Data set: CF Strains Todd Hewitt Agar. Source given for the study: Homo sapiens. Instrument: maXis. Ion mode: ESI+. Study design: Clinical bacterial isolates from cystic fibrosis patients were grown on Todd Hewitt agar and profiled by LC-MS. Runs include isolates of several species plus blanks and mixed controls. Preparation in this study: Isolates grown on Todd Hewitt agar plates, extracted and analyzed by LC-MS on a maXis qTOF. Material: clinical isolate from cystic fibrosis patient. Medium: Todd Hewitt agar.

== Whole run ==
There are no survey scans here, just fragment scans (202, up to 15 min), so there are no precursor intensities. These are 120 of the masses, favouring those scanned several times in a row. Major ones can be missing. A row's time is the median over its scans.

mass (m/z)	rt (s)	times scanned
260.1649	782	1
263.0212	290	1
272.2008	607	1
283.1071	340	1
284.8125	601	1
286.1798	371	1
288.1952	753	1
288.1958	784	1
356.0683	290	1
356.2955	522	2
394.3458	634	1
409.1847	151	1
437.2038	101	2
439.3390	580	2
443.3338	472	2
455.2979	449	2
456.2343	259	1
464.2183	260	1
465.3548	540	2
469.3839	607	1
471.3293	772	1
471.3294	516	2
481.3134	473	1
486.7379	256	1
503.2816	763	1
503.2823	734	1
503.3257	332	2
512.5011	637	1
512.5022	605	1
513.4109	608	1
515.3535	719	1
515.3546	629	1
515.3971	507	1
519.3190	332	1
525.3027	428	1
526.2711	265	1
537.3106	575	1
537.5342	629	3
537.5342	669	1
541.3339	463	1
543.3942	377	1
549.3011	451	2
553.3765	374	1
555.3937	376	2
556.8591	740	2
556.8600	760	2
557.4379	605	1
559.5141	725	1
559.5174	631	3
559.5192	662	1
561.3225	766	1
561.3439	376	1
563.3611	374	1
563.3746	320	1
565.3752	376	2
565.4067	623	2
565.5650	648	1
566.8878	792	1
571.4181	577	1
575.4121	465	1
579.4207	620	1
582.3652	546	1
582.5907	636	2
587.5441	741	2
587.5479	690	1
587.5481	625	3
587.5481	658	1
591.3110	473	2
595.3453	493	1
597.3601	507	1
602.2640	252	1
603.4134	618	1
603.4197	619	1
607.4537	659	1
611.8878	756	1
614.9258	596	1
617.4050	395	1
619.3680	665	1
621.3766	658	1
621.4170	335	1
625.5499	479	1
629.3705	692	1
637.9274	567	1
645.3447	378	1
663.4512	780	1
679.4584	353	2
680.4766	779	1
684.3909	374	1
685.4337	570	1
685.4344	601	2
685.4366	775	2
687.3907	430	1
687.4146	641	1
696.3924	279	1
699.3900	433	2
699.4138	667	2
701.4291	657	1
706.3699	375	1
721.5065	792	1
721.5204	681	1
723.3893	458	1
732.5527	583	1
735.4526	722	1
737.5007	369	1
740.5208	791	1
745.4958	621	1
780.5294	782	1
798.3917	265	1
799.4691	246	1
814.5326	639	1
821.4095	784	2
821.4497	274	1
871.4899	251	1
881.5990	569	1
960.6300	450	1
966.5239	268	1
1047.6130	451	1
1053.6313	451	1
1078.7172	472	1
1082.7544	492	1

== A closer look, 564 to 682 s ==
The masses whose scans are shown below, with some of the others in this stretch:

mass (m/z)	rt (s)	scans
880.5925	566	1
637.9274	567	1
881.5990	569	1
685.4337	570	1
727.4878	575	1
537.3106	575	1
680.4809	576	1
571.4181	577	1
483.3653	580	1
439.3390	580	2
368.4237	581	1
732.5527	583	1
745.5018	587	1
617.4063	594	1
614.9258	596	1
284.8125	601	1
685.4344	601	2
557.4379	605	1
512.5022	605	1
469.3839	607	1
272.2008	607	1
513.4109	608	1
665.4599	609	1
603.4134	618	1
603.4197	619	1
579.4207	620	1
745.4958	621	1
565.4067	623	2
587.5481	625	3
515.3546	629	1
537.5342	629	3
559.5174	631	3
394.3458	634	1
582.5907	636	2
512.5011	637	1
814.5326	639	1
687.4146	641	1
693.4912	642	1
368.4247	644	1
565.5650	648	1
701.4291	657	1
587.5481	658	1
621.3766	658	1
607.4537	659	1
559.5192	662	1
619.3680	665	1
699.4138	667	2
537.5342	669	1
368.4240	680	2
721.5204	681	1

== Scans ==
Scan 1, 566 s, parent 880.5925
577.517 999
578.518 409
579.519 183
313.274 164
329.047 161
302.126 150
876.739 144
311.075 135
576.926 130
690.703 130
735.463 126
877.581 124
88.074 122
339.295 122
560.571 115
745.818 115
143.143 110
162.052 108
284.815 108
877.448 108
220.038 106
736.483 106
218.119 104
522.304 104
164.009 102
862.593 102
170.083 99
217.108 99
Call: C45H87NO13P+; most likely C45H83O13P as [M+NH4]+. No structure assigned. Confidence 0.75.
Peak formulas, by exact mass:
- 143.143: C9H19O+
- 164.009: C4H7NO4P+
- 217.108: C10H17O5+
- 313.274: C19H37O3+
- 522.304: C21H49NO11P+
- 560.571: C38H74NO+
- 577.517: C37H69O4+

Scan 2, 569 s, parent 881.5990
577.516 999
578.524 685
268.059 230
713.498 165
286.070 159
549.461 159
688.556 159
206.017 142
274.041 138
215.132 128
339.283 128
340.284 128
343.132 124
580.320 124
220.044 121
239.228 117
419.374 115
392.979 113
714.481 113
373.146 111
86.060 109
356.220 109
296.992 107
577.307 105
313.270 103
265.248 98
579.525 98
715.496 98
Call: Best ion formula, uncertain: C45H87NO13P+. What was isolated is the M+1 isotope of that ion. Confidence 0.64.

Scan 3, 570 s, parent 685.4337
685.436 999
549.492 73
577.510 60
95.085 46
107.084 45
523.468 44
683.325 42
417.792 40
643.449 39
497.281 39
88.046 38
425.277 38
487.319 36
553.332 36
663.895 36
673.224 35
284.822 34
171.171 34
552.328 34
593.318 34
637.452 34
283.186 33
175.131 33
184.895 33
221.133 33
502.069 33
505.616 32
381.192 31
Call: Composition C42H63NaO4P+; not identified further. This ion alone may not settle the call.

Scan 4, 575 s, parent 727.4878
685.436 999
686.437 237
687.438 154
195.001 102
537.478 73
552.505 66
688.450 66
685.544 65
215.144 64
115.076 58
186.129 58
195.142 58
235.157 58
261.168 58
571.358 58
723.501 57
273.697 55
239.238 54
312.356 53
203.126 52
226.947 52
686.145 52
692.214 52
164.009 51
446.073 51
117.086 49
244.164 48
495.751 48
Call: Neutral losses: C3H6 to 685.436. Small ions: 115.076 C6H11O2+. Formula: undetermined. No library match.

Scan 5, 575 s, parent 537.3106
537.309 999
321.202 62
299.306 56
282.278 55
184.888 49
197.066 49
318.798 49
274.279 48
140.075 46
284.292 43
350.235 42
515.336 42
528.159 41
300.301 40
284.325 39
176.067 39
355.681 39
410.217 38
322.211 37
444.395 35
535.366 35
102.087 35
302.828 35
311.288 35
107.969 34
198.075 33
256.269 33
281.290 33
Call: Best ion formula, uncertain: C31H47NaO4P+. This ion alone may not settle the call.

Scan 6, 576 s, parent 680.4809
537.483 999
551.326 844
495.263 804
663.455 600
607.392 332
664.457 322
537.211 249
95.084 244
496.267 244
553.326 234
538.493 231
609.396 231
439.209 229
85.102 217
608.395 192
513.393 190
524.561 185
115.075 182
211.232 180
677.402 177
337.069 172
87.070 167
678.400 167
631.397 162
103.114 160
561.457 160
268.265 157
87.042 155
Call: Best ion formula, uncertain: C42H67NO4P+.

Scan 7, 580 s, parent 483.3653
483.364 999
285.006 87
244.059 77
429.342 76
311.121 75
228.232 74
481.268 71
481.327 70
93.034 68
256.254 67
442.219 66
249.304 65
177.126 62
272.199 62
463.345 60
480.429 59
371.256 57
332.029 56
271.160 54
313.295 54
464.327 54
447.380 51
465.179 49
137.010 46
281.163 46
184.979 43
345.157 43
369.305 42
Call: Best ion formula, uncertain: C26H52NaO6+. This ion alone may not settle the call.

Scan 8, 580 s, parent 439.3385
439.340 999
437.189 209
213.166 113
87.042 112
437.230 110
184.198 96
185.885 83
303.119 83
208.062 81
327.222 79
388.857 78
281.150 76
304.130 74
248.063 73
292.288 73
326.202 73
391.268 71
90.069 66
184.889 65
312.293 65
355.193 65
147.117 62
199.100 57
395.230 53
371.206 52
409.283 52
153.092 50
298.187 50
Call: Best ion formula, uncertain: C24H48NaO5+. This ion alone may not settle the call.

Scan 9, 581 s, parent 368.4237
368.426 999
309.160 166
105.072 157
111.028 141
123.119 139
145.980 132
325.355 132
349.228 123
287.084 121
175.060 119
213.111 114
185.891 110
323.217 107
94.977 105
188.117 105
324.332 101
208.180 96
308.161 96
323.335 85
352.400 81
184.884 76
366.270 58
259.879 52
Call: Best ion formula, uncertain: C25H54N+. A better scan would help confirm this. Some main peaks are unassigned, so the spectrum may be mixed.

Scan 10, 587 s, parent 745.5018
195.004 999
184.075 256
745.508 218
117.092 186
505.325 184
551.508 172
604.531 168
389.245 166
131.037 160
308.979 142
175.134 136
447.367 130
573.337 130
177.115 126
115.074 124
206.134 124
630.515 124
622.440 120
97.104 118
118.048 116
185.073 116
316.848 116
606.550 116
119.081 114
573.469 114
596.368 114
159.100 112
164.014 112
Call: Best ion formula, uncertain: C38H75NaO10P+. Confidence 0.56.
Peak formulas, by exact mass:
- 115.074: C6H11O2+
- 117.092: C6H13O2+
- 159.100: C8H15O3+
- 175.134: C9H19O3+
- 447.367: C25H51O6+
- 573.469: C33H65O7+ (C5H10NaO3P lost)

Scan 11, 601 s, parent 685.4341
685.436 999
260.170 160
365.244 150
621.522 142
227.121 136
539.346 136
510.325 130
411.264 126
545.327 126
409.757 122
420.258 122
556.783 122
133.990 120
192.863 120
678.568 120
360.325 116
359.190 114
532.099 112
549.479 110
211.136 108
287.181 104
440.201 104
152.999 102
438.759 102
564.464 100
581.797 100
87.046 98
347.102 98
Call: Composition C42H63NaO4P+; not identified further. This ion alone may not settle the call.

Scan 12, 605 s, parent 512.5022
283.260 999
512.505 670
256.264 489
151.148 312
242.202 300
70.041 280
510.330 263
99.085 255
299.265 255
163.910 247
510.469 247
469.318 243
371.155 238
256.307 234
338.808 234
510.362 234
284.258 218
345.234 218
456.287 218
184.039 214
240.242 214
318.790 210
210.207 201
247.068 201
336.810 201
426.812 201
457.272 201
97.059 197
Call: Best ion formula, uncertain: C32H66NO3+. Some main peaks are unassigned, so the spectrum may be mixed.

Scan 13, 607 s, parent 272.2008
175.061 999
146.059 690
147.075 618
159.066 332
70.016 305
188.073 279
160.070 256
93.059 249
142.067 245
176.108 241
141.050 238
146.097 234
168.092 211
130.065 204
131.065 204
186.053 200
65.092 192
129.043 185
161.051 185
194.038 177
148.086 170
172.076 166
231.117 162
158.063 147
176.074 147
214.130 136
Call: C18H26NO+; most likely C18H25NO as [M+H]+. No structure assigned. Some main peaks are unassigned, so the spectrum may be mixed.

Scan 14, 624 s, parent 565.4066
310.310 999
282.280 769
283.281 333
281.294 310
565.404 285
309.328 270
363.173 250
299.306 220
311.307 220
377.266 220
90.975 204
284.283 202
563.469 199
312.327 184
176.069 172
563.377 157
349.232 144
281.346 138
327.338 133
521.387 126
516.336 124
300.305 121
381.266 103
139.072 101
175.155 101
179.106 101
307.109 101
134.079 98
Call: Best ion formula, uncertain: C40H53O2+. The call may need more than this one scan. Some main peaks are unassigned, so the spectrum may be mixed.

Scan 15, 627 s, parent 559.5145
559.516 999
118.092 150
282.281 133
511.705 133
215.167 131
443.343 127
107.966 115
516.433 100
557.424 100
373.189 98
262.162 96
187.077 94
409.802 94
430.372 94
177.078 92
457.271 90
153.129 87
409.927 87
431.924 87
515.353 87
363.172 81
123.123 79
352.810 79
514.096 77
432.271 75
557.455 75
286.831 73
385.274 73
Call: Best ion formula, uncertain: C34H68N2NaO2+. This ion alone may not settle the call.

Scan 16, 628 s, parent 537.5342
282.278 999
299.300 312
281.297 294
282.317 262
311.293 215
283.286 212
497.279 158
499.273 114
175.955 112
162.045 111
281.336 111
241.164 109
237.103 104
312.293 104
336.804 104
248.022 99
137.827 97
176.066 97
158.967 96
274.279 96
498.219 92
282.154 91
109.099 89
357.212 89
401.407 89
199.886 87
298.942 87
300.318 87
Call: Best ion formula, uncertain: C34H69N2O2+.

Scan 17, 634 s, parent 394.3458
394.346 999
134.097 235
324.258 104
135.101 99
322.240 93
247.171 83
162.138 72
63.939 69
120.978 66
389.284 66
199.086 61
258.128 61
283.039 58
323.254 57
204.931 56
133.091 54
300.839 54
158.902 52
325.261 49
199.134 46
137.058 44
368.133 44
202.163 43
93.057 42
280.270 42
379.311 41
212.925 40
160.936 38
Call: Composition C28H44N+; not identified further. A better scan would help confirm this.

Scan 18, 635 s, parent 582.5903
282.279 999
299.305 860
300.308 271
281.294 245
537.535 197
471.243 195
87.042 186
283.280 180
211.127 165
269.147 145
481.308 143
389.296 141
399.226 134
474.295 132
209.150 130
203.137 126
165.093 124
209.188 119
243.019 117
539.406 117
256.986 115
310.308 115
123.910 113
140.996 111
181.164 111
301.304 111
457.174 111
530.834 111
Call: Best ion formula, uncertain: C36H76N3O2+. This ion alone may not settle the call.

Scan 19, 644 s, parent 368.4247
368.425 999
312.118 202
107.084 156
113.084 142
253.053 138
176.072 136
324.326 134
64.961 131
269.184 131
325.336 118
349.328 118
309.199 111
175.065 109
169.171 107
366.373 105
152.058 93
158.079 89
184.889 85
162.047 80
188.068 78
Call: Best ion formula, uncertain: C25H54N+. A better scan would help confirm this. Some main peaks are unassigned, so the spectrum may be mixed.

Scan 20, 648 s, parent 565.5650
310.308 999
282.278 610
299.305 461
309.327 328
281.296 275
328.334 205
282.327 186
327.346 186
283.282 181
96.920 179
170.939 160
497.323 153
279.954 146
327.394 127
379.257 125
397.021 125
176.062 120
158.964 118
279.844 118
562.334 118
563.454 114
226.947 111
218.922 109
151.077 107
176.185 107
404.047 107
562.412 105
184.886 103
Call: Tentatively N-[2-(hexadecanoylamino)ethyl]octadecanamide, CCCCCCCCCCCCCCCCCC(=O)NCCNC(=O)CCCCCCCCCCCCCCC or a related isomer (C36H72N2O2, [M+H]+). A better scan would help confirm this. Confidence 0.68.
Peak formulas, by exact mass:
- 281.296: C18H37N2+
- 282.278: C18H36NO+
- 299.305: C18H39N2O+
- 309.327: C20H41N2+
- 310.308: C20H40NO+

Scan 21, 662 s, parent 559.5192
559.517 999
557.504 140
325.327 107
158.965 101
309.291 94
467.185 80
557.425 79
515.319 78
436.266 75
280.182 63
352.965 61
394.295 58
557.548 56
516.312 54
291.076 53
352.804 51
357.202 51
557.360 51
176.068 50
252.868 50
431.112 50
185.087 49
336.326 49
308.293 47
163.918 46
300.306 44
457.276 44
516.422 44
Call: Best ion formula, uncertain: C34H68N2NaO2+. This ion alone may not settle the call.

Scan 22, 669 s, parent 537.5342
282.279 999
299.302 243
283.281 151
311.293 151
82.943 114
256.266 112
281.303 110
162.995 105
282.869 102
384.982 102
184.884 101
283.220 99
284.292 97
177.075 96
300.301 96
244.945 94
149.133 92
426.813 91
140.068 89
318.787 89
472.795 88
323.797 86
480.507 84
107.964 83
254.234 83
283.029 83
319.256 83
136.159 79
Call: Best ion formula, uncertain: C34H69N2O2+. Confidence 0.59.
Peak formulas, by exact mass:
- 282.279: C18H36NO+
- 284.292: C18H38NO+
- 299.302: C18H39N2O+
- 311.293: C20H39O2+
Ranked candidates for C34H68N2O2 [M+H]+:
- N-[2-(hexadecanoylamino)ethyl]hexadecanamide, CCCCCCCCCCCCCCCC(=O)NCCNC(=O)CCCCCCCCCCCCCCC 0.38
- other 0.62

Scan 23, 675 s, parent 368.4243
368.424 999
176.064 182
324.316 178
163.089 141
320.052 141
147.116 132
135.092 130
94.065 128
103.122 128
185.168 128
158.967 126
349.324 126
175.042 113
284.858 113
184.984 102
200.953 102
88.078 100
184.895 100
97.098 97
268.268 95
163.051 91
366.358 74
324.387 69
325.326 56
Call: Best ion formula, uncertain: C25H54N+. A better scan would help confirm this.

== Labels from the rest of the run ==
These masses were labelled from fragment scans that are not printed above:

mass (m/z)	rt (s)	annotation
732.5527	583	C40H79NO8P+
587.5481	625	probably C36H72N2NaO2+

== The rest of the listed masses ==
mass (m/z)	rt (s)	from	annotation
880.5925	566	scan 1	probably C45H83O13P [M+NH4]+
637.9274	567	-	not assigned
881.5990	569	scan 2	perhaps an isotope peak of C45H87NO13P+
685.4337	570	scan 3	probably C42H63NaO4P+
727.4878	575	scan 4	not assigned
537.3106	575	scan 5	tentatively C31H47NaO4P+
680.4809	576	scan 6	tentatively C42H67NO4P+
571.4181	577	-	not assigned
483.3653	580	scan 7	tentatively C26H52NaO6+
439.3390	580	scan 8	tentatively C24H48NaO5+
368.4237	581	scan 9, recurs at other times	tentatively C25H54N+ (the spectrum may be mixed) (perhaps background, or a peak's tail)
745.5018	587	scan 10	tentatively C38H75NaO10P+
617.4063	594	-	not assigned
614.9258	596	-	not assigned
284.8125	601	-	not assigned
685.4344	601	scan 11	probably C42H63NaO4P+
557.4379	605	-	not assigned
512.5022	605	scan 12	tentatively C32H66NO3+ (the spectrum may be mixed)
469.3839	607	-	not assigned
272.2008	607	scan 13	probably C18H25NO [M+H]+ (the spectrum may be mixed)
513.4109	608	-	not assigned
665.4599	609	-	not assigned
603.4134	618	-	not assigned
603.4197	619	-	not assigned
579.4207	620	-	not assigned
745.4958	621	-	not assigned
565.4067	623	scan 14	tentatively C40H53O2+ (the spectrum may be mixed)
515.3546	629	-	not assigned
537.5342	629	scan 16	tentatively C34H69N2O2+
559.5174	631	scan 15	tentatively C34H68N2NaO2+
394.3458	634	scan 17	probably C28H44N+
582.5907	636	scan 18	tentatively C36H76N3O2+
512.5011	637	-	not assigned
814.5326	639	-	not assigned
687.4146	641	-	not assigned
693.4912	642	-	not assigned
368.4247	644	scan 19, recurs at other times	tentatively C25H54N+ (the spectrum may be mixed) (perhaps background, or a peak's tail)
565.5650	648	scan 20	tentatively N-[2-(hexadecanoylamino)ethyl]octadecanamide or an isomer, C36H72N2O2 [M+H]+, usually a lab contaminant
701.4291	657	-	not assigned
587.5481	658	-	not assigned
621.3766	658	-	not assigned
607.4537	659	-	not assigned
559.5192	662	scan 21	tentatively C34H68N2NaO2+
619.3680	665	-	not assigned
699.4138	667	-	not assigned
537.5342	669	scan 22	tentatively C34H69N2O2+
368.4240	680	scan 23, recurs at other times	tentatively C25H54N+ (perhaps background, or a peak's tail)
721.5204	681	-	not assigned